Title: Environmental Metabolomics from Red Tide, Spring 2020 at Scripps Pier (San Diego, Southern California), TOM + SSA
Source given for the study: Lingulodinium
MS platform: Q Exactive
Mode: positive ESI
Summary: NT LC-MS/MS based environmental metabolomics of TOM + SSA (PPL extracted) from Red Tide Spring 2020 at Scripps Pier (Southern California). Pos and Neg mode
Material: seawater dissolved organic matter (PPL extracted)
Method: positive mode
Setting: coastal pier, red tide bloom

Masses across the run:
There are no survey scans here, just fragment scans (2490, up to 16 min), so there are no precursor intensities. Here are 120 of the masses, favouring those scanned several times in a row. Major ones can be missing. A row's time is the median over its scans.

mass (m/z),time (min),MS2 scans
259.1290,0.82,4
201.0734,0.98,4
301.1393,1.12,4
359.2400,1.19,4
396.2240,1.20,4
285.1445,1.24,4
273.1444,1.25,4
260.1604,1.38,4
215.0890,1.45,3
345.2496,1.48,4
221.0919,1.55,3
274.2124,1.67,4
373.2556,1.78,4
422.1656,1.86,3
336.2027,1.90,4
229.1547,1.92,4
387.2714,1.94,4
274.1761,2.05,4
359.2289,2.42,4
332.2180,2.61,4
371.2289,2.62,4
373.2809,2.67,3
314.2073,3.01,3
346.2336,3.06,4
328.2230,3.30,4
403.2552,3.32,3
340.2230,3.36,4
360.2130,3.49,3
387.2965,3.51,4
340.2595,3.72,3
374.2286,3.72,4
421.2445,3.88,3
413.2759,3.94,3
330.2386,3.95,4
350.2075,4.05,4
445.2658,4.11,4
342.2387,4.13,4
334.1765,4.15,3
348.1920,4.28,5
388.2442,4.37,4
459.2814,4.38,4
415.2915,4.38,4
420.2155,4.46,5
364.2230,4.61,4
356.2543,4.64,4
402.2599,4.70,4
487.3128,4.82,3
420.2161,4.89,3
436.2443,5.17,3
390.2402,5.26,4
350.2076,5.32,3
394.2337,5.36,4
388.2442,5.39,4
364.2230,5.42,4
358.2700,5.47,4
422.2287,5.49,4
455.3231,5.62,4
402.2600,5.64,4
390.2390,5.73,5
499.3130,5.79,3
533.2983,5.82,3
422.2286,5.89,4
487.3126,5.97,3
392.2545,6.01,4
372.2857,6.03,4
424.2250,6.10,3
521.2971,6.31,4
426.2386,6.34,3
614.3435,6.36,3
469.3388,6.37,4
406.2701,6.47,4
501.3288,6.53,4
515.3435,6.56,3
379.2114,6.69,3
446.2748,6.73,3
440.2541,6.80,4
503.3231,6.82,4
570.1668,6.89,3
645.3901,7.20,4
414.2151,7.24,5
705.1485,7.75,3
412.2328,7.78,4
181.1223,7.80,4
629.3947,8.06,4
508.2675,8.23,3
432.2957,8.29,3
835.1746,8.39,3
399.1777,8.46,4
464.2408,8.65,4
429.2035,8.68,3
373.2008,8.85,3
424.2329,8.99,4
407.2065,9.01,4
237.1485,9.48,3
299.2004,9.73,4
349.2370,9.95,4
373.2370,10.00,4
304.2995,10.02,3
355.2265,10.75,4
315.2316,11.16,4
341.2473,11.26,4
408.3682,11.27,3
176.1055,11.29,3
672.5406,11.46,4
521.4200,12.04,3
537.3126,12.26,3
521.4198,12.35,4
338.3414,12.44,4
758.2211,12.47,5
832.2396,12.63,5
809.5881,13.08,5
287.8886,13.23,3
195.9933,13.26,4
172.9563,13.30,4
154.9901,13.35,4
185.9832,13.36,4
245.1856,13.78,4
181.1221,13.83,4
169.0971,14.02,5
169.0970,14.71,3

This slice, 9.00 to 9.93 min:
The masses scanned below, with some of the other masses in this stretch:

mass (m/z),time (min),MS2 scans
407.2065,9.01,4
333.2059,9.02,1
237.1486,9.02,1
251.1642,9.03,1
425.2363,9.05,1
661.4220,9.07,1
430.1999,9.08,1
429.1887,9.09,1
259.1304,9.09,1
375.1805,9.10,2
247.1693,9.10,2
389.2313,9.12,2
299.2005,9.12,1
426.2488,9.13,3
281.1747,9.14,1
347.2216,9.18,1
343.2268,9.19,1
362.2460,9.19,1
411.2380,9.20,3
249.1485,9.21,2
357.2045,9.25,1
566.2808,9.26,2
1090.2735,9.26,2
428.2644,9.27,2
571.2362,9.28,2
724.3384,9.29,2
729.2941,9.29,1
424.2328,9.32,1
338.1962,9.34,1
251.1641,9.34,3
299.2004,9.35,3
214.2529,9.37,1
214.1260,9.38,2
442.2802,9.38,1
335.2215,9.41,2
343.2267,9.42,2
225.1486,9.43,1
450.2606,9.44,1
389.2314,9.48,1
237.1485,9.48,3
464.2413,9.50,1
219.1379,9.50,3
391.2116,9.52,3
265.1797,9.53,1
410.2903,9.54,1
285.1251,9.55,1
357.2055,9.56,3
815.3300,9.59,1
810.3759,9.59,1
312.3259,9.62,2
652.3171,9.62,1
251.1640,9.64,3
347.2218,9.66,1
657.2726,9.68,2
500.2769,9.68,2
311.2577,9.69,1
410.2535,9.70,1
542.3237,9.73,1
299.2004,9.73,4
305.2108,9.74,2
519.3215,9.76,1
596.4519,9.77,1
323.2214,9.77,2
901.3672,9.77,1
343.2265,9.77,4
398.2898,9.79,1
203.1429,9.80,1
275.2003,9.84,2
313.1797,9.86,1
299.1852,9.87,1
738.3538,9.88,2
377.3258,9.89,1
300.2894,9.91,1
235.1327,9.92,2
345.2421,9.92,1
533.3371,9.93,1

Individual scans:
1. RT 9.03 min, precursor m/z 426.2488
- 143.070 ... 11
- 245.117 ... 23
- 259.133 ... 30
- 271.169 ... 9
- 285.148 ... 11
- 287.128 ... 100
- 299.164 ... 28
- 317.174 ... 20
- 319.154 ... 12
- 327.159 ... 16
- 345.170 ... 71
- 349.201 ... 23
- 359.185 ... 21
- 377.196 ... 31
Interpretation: Ion C22H36NO7+, likely [M+NH4]+ of C22H32O7; structure open.
Peak formulas, by exact mass:
377.196: C21H29O6+
359.185: C21H27O5+
349.201: C20H29O5+ loss of C2H7NO2
345.170: C20H25O5+
327.159: C20H23O4+
317.174: C19H25O4+
299.164: C19H23O3+
143.070: C7H11O3+

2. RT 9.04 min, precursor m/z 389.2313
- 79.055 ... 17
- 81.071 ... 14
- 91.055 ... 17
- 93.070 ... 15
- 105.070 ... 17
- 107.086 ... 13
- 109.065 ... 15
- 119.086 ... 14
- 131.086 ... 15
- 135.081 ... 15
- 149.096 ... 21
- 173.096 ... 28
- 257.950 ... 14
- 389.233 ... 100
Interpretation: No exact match. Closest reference: Hydrocortisone, CC12CCC(=O)C=C1CCC1C2C(O)CC2(C)C1CCC2(O)C(=O)CO ([M+H]+ 363.2166), shifted by +26.0157 (+C2H2). That gives C23H32O5 ([M+H]+). The link is tentative.
Peak formulas, by exact mass:
389.233: C23H33O5+ (precursor)
173.096: C12H13O+
149.096: C10H13O+
135.081: C9H11O+
131.086: C10H11+
119.086: C9H11+
109.065: C7H9O+
107.086: C8H11+
105.070: C8H9+
93.070: C7H9+
91.055: C7H7+
81.071: C6H9+
79.055: C6H7+

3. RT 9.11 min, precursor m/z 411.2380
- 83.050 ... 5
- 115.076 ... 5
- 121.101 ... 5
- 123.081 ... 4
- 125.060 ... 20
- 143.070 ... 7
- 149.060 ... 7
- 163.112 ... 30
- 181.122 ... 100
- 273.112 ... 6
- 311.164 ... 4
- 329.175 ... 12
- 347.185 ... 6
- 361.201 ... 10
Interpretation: Ion C22H35O7+, likely [M+H]+ of C22H34O7; structure open.
Peak formulas, by exact mass:
361.201: C21H29O5+
347.185: C20H27O5+
329.175: C20H25O4+
311.164: C20H23O3+
181.122: C11H17O2+
163.112: C11H15O+
149.060: C9H9O2+
143.070: C7H11O3+
125.060: C7H9O2+
123.081: C8H11O+
121.101: C9H13+
115.076: C6H11O2+
83.050: C5H7O+

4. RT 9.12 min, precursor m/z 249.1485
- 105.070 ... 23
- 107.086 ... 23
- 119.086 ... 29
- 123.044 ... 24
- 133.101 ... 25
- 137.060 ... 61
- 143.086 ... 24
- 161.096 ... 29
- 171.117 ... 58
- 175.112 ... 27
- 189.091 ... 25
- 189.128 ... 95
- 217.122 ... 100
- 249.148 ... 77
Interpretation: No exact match. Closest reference: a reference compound, CC1C(=O)OC2C1CCC1(C)C(=O)C(=O)C(O)C(C)C21 ([M+H]+ 281.1384), shifted by -31.9898 (-O2). That gives C15H20O3 ([M+H]+). The link is tentative.
Peak formulas, by exact mass:
249.148: C15H21O3+ (precursor)
217.122: C14H17O2+ loss of CH4O
189.128: C13H17O+ loss of C2H4O2
189.091: C12H13O2+ loss of C3H8O
175.112: C12H15O+ loss of C3H6O2
171.117: C13H15+ loss of C2H6O3
161.096: C11H13O+ loss of C4H8O2
143.086: C11H11+
133.101: C10H13+
119.086: C9H11+
107.086: C8H11+
105.070: C8H9+

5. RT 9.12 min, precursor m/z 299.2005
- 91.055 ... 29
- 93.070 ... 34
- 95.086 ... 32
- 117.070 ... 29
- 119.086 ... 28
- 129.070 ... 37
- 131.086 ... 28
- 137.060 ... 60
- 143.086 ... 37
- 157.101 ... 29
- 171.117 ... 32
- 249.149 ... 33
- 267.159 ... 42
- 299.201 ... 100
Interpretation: Ion formula C20H27O2+; adduct and structure open.
Peak formulas, by exact mass:
299.201: C20H27O2+ (precursor)
171.117: C13H15+
157.101: C12H13+
143.086: C11H11+
137.060: C8H9O2+
131.086: C10H11+
129.070: C10H9+
119.086: C9H11+
117.070: C9H9+
95.086: C7H11+
93.070: C7H9+
91.055: C7H7+

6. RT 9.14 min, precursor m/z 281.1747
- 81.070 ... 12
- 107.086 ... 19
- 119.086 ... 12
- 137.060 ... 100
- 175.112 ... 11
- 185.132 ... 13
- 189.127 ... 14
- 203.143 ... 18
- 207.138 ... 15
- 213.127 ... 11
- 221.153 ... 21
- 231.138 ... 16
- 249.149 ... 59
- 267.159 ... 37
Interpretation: Ion C16H25O4+, likely [M+H]+ of C16H24O4; structure open.
Peak formulas, by exact mass:
267.159: C15H23O4+ loss of CH2
249.149: C15H21O3+ loss of CH4O
231.138: C15H19O2+
221.153: C14H21O2+ loss of C2H4O2
213.127: C15H17O+
207.138: C13H19O2+ loss of C3H6O2
203.143: C14H19O+ loss of C2H6O3
189.127: C13H17O+ loss of C3H8O3
185.132: C14H17+
175.112: C12H15O+
137.060: C8H9O2+
119.086: C9H11+
107.086: C8H11+
81.070: C6H9+

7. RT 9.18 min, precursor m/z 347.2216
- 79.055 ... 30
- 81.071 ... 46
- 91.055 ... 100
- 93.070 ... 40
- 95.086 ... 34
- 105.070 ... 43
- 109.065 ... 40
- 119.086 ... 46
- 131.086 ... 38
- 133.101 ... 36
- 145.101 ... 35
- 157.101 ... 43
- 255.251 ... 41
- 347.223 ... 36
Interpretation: Ion C21H31O4+, likely [M+H]+ of C21H30O4; structure open.
Peak formulas, by exact mass:
347.223: C21H31O4+ (precursor)
157.101: C12H13+
145.101: C11H13+
133.101: C10H13+
131.086: C10H11+
119.086: C9H11+
109.065: C7H9O+
105.070: C8H9+
95.086: C7H11+
93.070: C7H9+
91.055: C7H7+
81.071: C6H9+
79.055: C6H7+

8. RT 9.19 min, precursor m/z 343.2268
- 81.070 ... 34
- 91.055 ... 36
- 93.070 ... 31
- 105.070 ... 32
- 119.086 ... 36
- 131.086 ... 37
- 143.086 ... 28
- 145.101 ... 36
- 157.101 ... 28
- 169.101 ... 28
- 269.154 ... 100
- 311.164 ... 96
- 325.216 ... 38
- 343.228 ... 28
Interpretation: Ion formula C22H31O3+; adduct and structure open.
Peak formulas, by exact mass:
343.228: C22H31O3+ (precursor)
269.154: C18H21O2+ loss of C4H10O
169.101: C13H13+
157.101: C12H13+
145.101: C11H13+
143.086: C11H11+
131.086: C10H11+
119.086: C9H11+
105.070: C8H9+
93.070: C7H9+
91.055: C7H7+
81.070: C6H9+

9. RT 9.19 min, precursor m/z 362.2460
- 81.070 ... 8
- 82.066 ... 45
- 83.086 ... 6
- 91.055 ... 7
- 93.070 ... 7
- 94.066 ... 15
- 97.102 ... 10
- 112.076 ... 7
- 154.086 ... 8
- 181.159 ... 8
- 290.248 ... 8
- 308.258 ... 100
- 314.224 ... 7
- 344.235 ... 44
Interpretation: Small ions: 154.086 C8H12NO2+, 112.076 C6H10NO+, 97.102 C7H13+, 94.066 C6H8N+, 93.070 C7H9+, 91.055 C7H7+, 83.086 C6H11+, 82.066 C5H8N+, 81.070 C6H9+. No confident formula. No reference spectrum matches.

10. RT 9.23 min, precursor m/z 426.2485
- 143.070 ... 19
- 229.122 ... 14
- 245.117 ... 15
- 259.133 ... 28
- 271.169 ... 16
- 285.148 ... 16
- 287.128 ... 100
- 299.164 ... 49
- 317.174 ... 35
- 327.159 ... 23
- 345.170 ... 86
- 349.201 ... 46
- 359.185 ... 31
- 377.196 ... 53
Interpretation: Ion C22H36NO7+, likely [M+NH4]+ of C22H32O7; structure open.
Peak formulas, by exact mass:
377.196: C21H29O6+
359.185: C21H27O5+
349.201: C20H29O5+ loss of C2H7NO2
345.170: C20H25O5+
327.159: C20H23O4+
317.174: C19H25O4+
299.164: C19H23O3+
229.122: C15H17O2+
143.070: C7H11O3+

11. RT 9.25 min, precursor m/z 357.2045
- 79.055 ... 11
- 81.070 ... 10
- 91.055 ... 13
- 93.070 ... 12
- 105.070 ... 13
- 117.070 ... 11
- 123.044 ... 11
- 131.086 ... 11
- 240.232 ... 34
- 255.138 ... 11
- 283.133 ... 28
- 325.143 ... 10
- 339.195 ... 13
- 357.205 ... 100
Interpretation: Mass differences fit H2O to 339.195. Small ions: 131.086 C10H11+, 123.044 C7H7O2+, 117.070 C9H9+, 105.070 C8H9+, 93.070 C7H9+, 91.055 C7H7+, 81.070 C6H9+, 79.055 C6H7+. Commonly read as 91.055 (benzyl or tropylium), though other structures fit. No confident formula. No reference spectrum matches.

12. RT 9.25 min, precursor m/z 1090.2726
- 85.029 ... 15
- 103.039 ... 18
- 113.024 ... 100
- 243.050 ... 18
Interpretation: Small ions: 113.024 C5H5O3+, 103.039 C4H7O3+, 85.029 C4H5O2+. No confident formula. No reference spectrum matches.

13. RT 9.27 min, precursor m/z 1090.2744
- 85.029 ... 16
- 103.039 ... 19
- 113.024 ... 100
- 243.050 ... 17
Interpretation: Small ions: 113.024 C5H5O3+, 103.039 C4H7O3+, 85.029 C4H5O2+. No confident formula. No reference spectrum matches.

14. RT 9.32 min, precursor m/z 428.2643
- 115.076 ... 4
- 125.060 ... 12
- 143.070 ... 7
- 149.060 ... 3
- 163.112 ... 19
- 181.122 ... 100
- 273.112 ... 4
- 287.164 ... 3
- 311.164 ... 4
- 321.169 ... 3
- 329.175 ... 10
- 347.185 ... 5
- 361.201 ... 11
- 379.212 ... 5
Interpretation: Ion C22H38NO7+, likely [M+NH4]+ of C22H34O7; structure open.
Peak formulas, by exact mass:
379.212: C21H31O6+
361.201: C21H29O5+
329.175: C20H25O4+
181.122: C11H17O2+
163.112: C11H15O+
143.070: C7H11O3+
125.060: C7H9O2+

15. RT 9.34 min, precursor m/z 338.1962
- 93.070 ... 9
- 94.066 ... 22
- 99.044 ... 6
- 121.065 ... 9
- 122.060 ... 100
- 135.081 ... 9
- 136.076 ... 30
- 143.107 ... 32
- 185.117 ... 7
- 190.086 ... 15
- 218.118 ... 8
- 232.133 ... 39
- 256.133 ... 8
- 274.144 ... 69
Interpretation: Ion C18H28NO5+, likely [M+H]+ of C18H27NO5; structure open.
Peak formulas, by exact mass:
274.144: C16H20NO3+
256.133: C16H18NO2+
232.133: C14H18NO2+
218.118: C13H16NO2+
190.086: C11H12NO2+
185.117: C10H17O3+
143.107: C8H15O2+
136.076: C8H10NO+
135.081: C9H11O+
122.060: C7H8NO+
121.065: C8H9O+
99.044: C5H7O2+
94.066: C6H8N+
93.070: C7H9+

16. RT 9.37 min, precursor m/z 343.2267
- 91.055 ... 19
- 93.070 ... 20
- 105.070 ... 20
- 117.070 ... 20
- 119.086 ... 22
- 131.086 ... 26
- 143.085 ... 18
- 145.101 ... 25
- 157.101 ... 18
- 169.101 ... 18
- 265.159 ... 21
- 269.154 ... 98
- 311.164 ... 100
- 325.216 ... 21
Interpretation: Ion formula C22H31O3+; adduct and structure open.
Peak formulas, by exact mass:
325.216: C22H29O2+ loss of H2O
269.154: C18H21O2+ loss of C4H10O
265.159: C19H21O+
169.101: C13H13+
157.101: C12H13+
145.101: C11H13+
143.085: C11H11+
131.086: C10H11+
119.086: C9H11+
117.070: C9H9+
105.070: C8H9+
93.070: C7H9+
91.055: C7H7+

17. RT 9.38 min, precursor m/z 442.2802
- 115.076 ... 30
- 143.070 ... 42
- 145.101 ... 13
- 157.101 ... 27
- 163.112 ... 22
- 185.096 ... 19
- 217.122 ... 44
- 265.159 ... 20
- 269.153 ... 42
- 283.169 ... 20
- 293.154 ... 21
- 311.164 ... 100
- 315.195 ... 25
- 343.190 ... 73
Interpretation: Ion C23H40NO7+, likely [M+NH4]+ of C23H36O7; structure open.
Peak formulas, by exact mass:
343.190: C21H27O4+
311.164: C20H23O3+
217.122: C14H17O2+
185.096: C13H13O+
163.112: C11H15O+
157.101: C12H13+
145.101: C11H13+
143.070: C7H11O3+
115.076: C6H11O2+

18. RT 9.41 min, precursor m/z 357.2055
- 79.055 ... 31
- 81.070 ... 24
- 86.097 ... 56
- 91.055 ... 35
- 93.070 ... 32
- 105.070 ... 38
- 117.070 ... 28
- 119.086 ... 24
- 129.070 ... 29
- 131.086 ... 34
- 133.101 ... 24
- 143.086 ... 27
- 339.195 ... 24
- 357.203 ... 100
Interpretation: Mass differences fit H2O to 339.195. Small ions: 143.086 C11H11+, 133.101 C10H13+, 131.086 C10H11+, 129.070 C10H9+, 119.086 C9H11+, 117.070 C9H9+, 105.070 C8H9+, 93.070 C7H9+, 91.055 C7H7+, 86.097 C5H12N+, 81.070 C6H9+, 79.055 C6H7+. Commonly read as 91.055 (benzyl or tropylium), 86.097 (leucine or isoleucine immonium), though other structures fit. No confident formula. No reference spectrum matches.

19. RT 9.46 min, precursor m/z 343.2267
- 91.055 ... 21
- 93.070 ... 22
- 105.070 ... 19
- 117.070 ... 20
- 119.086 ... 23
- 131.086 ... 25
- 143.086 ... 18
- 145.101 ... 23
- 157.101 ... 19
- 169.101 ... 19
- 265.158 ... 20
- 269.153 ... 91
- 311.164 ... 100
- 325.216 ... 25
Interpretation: Ion formula C22H31O3+; adduct and structure open.
Peak formulas, by exact mass:
269.153: C18H21O2+ loss of C4H10O
265.158: C19H21O+
169.101: C13H13+
157.101: C12H13+
145.101: C11H13+
143.086: C11H11+
131.086: C10H11+
119.086: C9H11+
117.070: C9H9+
105.070: C8H9+
93.070: C7H9+
91.055: C7H7+

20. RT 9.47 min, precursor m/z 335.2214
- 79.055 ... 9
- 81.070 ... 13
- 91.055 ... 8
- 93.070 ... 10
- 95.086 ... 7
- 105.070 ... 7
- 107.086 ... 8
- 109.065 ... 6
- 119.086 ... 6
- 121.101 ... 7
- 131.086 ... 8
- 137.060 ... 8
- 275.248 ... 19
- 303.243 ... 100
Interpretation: Ion formula C20H31O4+; adduct and structure open.

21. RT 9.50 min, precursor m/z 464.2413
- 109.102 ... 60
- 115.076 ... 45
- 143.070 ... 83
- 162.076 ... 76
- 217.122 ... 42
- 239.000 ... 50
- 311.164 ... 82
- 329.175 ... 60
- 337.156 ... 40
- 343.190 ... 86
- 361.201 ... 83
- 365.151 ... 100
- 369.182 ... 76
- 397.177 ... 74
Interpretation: Small ions: 162.076 C6H12NO4+, 143.070 C7H11O3+, 115.076 C6H11O2+, 109.102 C8H13+. Ranked ion formulas (unconfirmed): C21H39NO8P+ 0.29. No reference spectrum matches.

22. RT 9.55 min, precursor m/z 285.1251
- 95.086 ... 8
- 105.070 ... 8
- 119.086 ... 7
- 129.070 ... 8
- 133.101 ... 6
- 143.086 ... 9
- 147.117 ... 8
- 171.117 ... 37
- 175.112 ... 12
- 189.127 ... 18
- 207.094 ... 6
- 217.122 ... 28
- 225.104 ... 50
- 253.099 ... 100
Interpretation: Best ion formula, uncertain: C15H22ClO3+.
Peak formulas, by exact mass:
253.099: C14H18ClO2+ loss of CH4O
225.104: C13H18ClO+ loss of C2H4O2
217.122: C14H17O2+
207.094: C13H16Cl+ loss of C2H6O3
189.127: C13H17O+ loss of C2H5ClO2
175.112: C12H15O+
171.117: C13H15+
147.117: C11H15+
143.086: C11H11+
133.101: C10H13+
129.070: C10H9+
119.086: C9H11+
105.070: C8H9+
95.086: C7H11+

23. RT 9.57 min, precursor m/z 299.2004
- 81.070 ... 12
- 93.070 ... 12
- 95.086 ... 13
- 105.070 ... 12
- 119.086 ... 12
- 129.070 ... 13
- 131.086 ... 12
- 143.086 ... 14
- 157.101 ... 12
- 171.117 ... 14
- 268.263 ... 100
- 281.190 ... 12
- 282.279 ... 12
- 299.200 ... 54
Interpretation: Ion formula C20H27O2+; adduct and structure open.
Peak formulas, by exact mass:
299.200: C20H27O2+ (precursor)
171.117: C13H15+
157.101: C12H13+
143.086: C11H11+
131.086: C10H11+
129.070: C10H9+
119.086: C9H11+
105.070: C8H9+
95.086: C7H11+
93.070: C7H9+
81.070: C6H9+

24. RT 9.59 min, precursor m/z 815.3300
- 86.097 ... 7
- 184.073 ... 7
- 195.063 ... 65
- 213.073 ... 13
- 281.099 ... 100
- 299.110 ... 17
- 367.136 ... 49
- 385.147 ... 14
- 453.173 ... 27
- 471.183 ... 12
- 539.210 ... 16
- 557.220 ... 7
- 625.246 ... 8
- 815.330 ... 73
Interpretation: [M+Na]+ of C36H56O19, probably CC(O)CC(=O)OC(C)CC(=O)OC(C)CC(=O)OC(C)CC(=O)OC(C)CC(=O)OC(C)CC(=O)OC(C)CC(=O)OC(C)CC(=O)OC(C)CC(=O)O. Class: Carboxylic acids and derivatives.
Structure candidates for C36H56O19 [M+Na]+, most likely first:
CC(O)CC(=O)OC(C)CC(=O)OC(C)CC(=O)OC(C)CC(=O)OC(C)CC(=O)OC(C)CC(=O)OC(C)CC(=O)OC(C)CC(=O)OC(C)CC(=O)O, p=77%
not listed, p=23%
Peak formulas, by exact mass:
815.330: C36H56NaO19+ (precursor)
625.246: C28H42NaO14+
557.220: C24H38NaO13+
539.210: C24H36NaO12+
471.183: C20H32NaO11+
453.173: C20H30NaO10+
385.147: C16H26NaO9+
367.136: C16H24NaO8+
299.110: C12H20NaO7+
281.099: C12H18NaO6+
213.073: C8H14NaO5+
195.063: C8H12NaO4+

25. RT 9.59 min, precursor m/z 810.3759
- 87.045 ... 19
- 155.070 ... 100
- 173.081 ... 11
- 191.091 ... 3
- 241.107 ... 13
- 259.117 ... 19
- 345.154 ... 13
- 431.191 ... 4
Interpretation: Appears at about the same time as scan 24, and together they fit one molecule, C36H56O19, as [M+Na]+ there and [M+NH4]+ here. [M+NH4]+ of C36H56O19, probably CC(O)CC(=O)OC(C)CC(=O)OC(C)CC(=O)OC(C)CC(=O)OC(C)CC(=O)OC(C)CC(=O)OC(C)CC(=O)OC(C)CC(=O)OC(C)CC(=O)O. Class: Carboxylic acids and derivatives.
Structure candidates for C36H56O19 [M+NH4]+, most likely first:
CC(O)CC(=O)OC(C)CC(=O)OC(C)CC(=O)OC(C)CC(=O)OC(C)CC(=O)OC(C)CC(=O)OC(C)CC(=O)OC(C)CC(=O)OC(C)CC(=O)O, p=75%
not listed, p=25%
Peak formulas, by exact mass:
259.117: C12H19O6+
241.107: C12H17O5+
173.081: C8H13O4+
155.070: C8H11O3+
87.045: C4H7O2+

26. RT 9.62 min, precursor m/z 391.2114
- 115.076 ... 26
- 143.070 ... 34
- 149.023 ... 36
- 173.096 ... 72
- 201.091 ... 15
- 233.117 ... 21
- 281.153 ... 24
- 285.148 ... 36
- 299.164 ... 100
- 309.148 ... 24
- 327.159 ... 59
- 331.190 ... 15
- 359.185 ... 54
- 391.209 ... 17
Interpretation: Ion C22H31O6+, likely [M+H]+ of C22H30O6; structure open.
Peak formulas, by exact mass:
391.209: C22H31O6+ (precursor)
359.185: C21H27O5+ loss of CH4O
327.159: C20H23O4+
309.148: C20H21O3+
299.164: C19H23O3+ loss of C3H8O3
285.148: C18H21O3+
281.153: C19H21O2+
233.117: C14H17O3+
201.091: C13H13O2+
173.096: C12H13O+
149.023: C8H5O3+
143.070: C7H11O3+
115.076: C6H11O2+

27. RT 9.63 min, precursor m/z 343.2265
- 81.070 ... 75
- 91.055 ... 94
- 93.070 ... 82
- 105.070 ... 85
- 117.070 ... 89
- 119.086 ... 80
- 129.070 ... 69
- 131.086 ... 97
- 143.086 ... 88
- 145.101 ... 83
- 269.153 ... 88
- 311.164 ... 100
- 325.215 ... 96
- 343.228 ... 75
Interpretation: Ion formula C22H31O3+; adduct and structure open.
Structure candidates for C22H32O4 [M+H-H2O]+, most likely first:
Iloprost, CC#CCC(C)C(O)C=CC1C(O)CC2CC(=CCCCC(=O)O)CC21, p=14%
not listed, p=86%
Peak formulas, by exact mass:
343.228: C22H31O3+ (precursor)
269.153: C18H21O2+ loss of C4H10O
145.101: C11H13+
143.086: C11H11+
131.086: C10H11+
129.070: C10H9+
119.086: C9H11+
117.070: C9H9+
105.070: C8H9+
93.070: C7H9+
91.055: C7H7+
81.070: C6H9+

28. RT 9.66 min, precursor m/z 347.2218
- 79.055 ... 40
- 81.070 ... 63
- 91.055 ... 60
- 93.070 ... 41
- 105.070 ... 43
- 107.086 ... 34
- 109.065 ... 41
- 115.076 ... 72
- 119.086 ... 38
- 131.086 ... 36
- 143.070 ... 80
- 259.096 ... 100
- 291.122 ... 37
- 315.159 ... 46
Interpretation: Ion formula C21H31O4+; adduct and structure open.
Peak formulas, by exact mass:
143.070: C7H11O3+
131.086: C10H11+
119.086: C9H11+
115.076: C6H11O2+
109.065: C7H9O+
107.086: C8H11+
105.070: C8H9+
93.070: C7H9+
91.055: C7H7+
81.070: C6H9+
79.055: C6H7+

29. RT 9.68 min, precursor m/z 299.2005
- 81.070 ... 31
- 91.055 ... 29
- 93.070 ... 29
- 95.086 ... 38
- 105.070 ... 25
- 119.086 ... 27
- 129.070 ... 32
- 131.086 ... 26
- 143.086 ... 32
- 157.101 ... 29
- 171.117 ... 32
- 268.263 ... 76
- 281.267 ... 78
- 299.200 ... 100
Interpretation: Ion formula C20H27O2+; adduct and structure open.
Peak formulas, by exact mass:
299.200: C20H27O2+ (precursor)
171.117: C13H15+
157.101: C12H13+
143.086: C11H11+
131.086: C10H11+
129.070: C10H9+
119.086: C9H11+
105.070: C8H9+
95.086: C7H11+
93.070: C7H9+
91.055: C7H7+
81.070: C6H9+

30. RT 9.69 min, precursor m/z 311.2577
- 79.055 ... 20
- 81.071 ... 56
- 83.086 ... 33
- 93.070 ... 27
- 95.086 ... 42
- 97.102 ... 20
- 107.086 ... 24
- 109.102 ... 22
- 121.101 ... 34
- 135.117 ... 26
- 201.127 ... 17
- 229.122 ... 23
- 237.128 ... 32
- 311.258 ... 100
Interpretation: Ranked ion formulas (unconfirmed): C19H35O3+ 0.73. If C19H35O3+: assigned product ions: 135.117 C10H15+, 121.101 C9H13+, 109.102 C8H13+, 107.086 C8H11+, 97.102 C7H13+, 95.086 C7H11+, 93.070 C7H9+, 83.086 C6H11+, 81.071 C6H9+, 79.055 C6H7+. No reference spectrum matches.

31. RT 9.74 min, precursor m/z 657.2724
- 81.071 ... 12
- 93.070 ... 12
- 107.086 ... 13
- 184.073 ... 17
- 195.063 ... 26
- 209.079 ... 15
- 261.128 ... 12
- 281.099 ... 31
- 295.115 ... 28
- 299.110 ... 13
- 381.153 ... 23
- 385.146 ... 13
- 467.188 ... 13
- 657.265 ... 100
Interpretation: Small ions: 107.086 C8H11+, 93.070 C7H9+. No confident formula. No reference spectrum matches.

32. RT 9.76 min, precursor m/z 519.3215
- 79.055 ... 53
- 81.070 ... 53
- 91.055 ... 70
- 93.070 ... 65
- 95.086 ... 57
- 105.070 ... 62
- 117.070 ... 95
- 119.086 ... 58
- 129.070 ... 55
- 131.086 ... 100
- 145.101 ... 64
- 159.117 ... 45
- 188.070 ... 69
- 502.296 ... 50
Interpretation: Mass differences fit NH3 to 502.296. Ranked ion formulas (unconfirmed): C32H43N2O4+ 0.89; C24H47N4O6S+ 0.09. If C32H43N2O4+: fragments: 502.296 C32H40NO4+, 188.070 C11H10NO2+, 159.117 C12H15+, 145.101 C11H13+, 131.086 C10H11+, 129.070 C10H9+, 119.086 C9H11+, 117.070 C9H9+, 105.070 C8H9+, 95.086 C7H11+, 93.070 C7H9+, 91.055 C7H7+, 81.070 C6H9+, 79.055 C6H7+. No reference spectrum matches.

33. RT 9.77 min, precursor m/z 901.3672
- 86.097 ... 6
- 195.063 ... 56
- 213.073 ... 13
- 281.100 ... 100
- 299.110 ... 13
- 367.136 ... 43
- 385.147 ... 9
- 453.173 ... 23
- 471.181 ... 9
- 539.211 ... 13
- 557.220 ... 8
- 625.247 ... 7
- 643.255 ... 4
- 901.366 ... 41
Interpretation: [M+Na]+ of C40H62O21, probably CC(O)CC(=O)OC(C)CC(=O)OC(C)CC(=O)OC(C)CC(=O)OC(C)CC(=O)OC(C)CC(=O)OC(C)CC(=O)OC(C)CC(=O)OC(C)CC(=O)OC(C)CC(=O)O. Class: Carboxylic acids and derivatives.
Structure candidates for C40H62O21 [M+Na]+, most likely first:
CC(O)CC(=O)OC(C)CC(=O)OC(C)CC(=O)OC(C)CC(=O)OC(C)CC(=O)OC(C)CC(=O)OC(C)CC(=O)OC(C)CC(=O)OC(C)CC(=O)OC(C)CC(=O)O, p=75%
not listed, p=25%
Peak formulas, by exact mass:
901.366: C40H62NaO21+ (precursor)
625.247: C28H42NaO14+
557.220: C24H38NaO13+
539.211: C24H36NaO12+
471.181: C29H27O6+
453.173: C20H30NaO10+
385.147: C16H26NaO9+
367.136: C16H24NaO8+
299.110: C12H20NaO7+
281.100: C12H18NaO6+
213.073: C8H14NaO5+
195.063: C8H12NaO4+

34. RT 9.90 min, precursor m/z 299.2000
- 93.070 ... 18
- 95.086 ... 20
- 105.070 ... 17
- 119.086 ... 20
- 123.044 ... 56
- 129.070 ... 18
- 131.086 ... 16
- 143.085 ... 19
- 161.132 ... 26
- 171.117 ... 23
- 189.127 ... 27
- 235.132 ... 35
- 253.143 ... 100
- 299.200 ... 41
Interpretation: Best ion formula, uncertain: C20H27O2+.
Peak formulas, by exact mass:
299.200: C20H27O2+ (precursor)
189.127: C13H17O+
171.117: C13H15+
161.132: C12H17+
143.085: C11H11+
131.086: C10H11+
129.070: C10H9+
123.044: C7H7O2+
119.086: C9H11+
105.070: C8H9+
95.086: C7H11+
93.070: C7H9+

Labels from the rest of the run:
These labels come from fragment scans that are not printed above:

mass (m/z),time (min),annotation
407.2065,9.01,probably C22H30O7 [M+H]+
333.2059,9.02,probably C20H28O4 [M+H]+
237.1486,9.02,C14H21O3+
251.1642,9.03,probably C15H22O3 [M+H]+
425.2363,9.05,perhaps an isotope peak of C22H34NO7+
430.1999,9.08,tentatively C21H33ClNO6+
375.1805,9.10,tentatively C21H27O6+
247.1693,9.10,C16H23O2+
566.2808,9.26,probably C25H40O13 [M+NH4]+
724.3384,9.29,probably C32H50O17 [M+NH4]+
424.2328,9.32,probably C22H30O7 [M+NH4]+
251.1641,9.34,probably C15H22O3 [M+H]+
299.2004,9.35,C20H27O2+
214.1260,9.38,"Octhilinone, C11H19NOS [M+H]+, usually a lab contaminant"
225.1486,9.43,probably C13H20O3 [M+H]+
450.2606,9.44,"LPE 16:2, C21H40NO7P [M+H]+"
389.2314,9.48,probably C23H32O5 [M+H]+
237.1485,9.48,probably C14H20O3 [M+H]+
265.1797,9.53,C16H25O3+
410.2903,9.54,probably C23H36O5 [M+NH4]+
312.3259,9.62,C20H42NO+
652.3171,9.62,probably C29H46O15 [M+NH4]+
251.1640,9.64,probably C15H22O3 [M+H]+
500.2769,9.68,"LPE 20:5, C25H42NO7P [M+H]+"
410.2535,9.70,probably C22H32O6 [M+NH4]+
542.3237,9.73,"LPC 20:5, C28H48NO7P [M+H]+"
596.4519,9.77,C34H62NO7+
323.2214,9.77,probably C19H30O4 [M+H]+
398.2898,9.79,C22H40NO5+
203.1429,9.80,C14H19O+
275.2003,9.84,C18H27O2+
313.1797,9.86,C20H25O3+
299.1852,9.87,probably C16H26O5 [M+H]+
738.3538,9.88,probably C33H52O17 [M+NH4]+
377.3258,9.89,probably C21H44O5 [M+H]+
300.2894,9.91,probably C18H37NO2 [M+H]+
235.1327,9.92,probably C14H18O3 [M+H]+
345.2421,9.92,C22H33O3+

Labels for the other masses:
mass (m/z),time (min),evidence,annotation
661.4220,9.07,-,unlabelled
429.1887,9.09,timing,probably [M+Na]+ of the molecule that gives 407.2065 (C22H30O7)
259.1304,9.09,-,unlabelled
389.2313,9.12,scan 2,probably C23H32O5 [M+H]+
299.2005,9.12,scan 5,C20H27O2+
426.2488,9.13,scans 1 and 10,probably C22H32O7 [M+NH4]+
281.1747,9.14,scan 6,probably C16H24O4 [M+H]+
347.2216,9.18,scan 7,probably C21H30O4 [M+H]+
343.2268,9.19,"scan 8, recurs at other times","C22H31O3+ (perhaps background, or a peak's tail)"
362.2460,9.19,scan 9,unlabelled
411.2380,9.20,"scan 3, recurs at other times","probably C22H34O7 [M+H]+ (perhaps background, or a peak's tail)"
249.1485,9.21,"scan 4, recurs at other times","probably C15H20O3 [M+H]+ (perhaps background, or a peak's tail)"
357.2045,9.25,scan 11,unlabelled
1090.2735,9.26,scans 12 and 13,unlabelled
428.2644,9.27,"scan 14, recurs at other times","probably C22H34O7 [M+NH4]+ (perhaps background, or a peak's tail)"
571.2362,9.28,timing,probably [M+Na]+ of the molecule that gives 566.2808 (C25H40O13)
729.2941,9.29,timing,probably [M+Na]+ of the molecule that gives 724.3384 (C32H50O17)
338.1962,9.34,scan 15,probably C18H27NO5 [M+H]+
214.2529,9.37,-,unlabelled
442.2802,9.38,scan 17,probably C23H36O7 [M+NH4]+
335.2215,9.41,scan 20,probably C20H31O4+
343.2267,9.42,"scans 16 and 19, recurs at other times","C22H31O3+ (perhaps background, or a peak's tail)"
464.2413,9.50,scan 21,unlabelled
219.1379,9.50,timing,probably [M+H-H2O]+ of the molecule that gives 237.1485 (C14H20O3)
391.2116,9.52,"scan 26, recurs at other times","probably C22H30O6 [M+H]+ (perhaps background, or a peak's tail)"
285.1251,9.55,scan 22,tentatively C15H22ClO3+
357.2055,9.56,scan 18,unlabelled
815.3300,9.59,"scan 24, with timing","probably [M+Na]+ of the molecule that gives 810.3759 (C36H56O19), usually a lab contaminant"
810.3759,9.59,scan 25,"likely CC(O)CC(=O)OC(C)CC(=O)OC(C)CC(=O)OC(C)CC(=O)OC(C)CC(=O)OC(C)CC(=O)OC(C)CC(=O)OC(C)CC(=O)OC(C)CC(=O)O, C36H56O19 [M+NH4]+, usually a lab contaminant"
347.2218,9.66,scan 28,C21H31O4+
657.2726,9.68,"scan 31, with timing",probably [M+Na]+ of the molecule that gives 652.3171 (C29H46O15)
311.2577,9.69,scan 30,unlabelled
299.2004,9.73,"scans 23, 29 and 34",C20H27O2+
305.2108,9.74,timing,probably [M+H-H2O]+ of the molecule that gives 323.2214 (C19H30O4)
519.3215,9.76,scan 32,unlabelled
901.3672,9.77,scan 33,"likely CC(O)CC(=O)OC(C)CC(=O)OC(C)CC(=O)OC(C)CC(=O)OC(C)CC(=O)OC(C)CC(=O)OC(C)CC(=O)OC(C)CC(=O)OC(C)CC(=O)OC(C)CC(=O)O, C40H62O21 [M+Na]+"
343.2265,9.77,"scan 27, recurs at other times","C22H31O3+ (perhaps background, or a peak's tail)"
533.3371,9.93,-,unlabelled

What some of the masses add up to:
- At 9.01 min, 2 masses probably come from one molecule, C22H30O7: 407.2065 [M+H]+ and 429.1887 [M+Na]+.
- At 9.26 min, 2 masses probably come from one molecule, C25H40O13: 566.2808 [M+NH4]+ and 571.2362 [M+Na]+.
- At 9.29 min, 2 masses probably come from one molecule, C32H50O17: 724.3384 [M+NH4]+ and 729.2941 [M+Na]+.
- At 9.48 min, 2 masses probably come from one molecule, C14H20O3: 237.1485 [M+H]+ and 219.1379 [M+H-H2O]+.
- At 9.59 min, 2 masses probably come from one molecule, likely CC(O)CC(=O)OC(C)CC(=O)OC(C)CC(=O)OC(C)CC(=O)OC(C)CC(=O)OC(C)CC(=O)OC(C)CC(=O)OC(C)CC(=O)OC(C)CC(=O)O (C36H56O19), usually a lab contaminant: 810.3759 [M+NH4]+ and 815.3300 [M+Na]+.
- At 9.62 min, 2 masses probably come from one molecule, C29H46O15: 652.3171 [M+NH4]+ and 657.2726 [M+Na]+.
- At 9.77 min, 2 masses probably come from one molecule, C19H30O4: 323.2214 [M+H]+ and 305.2108 [M+H-H2O]+.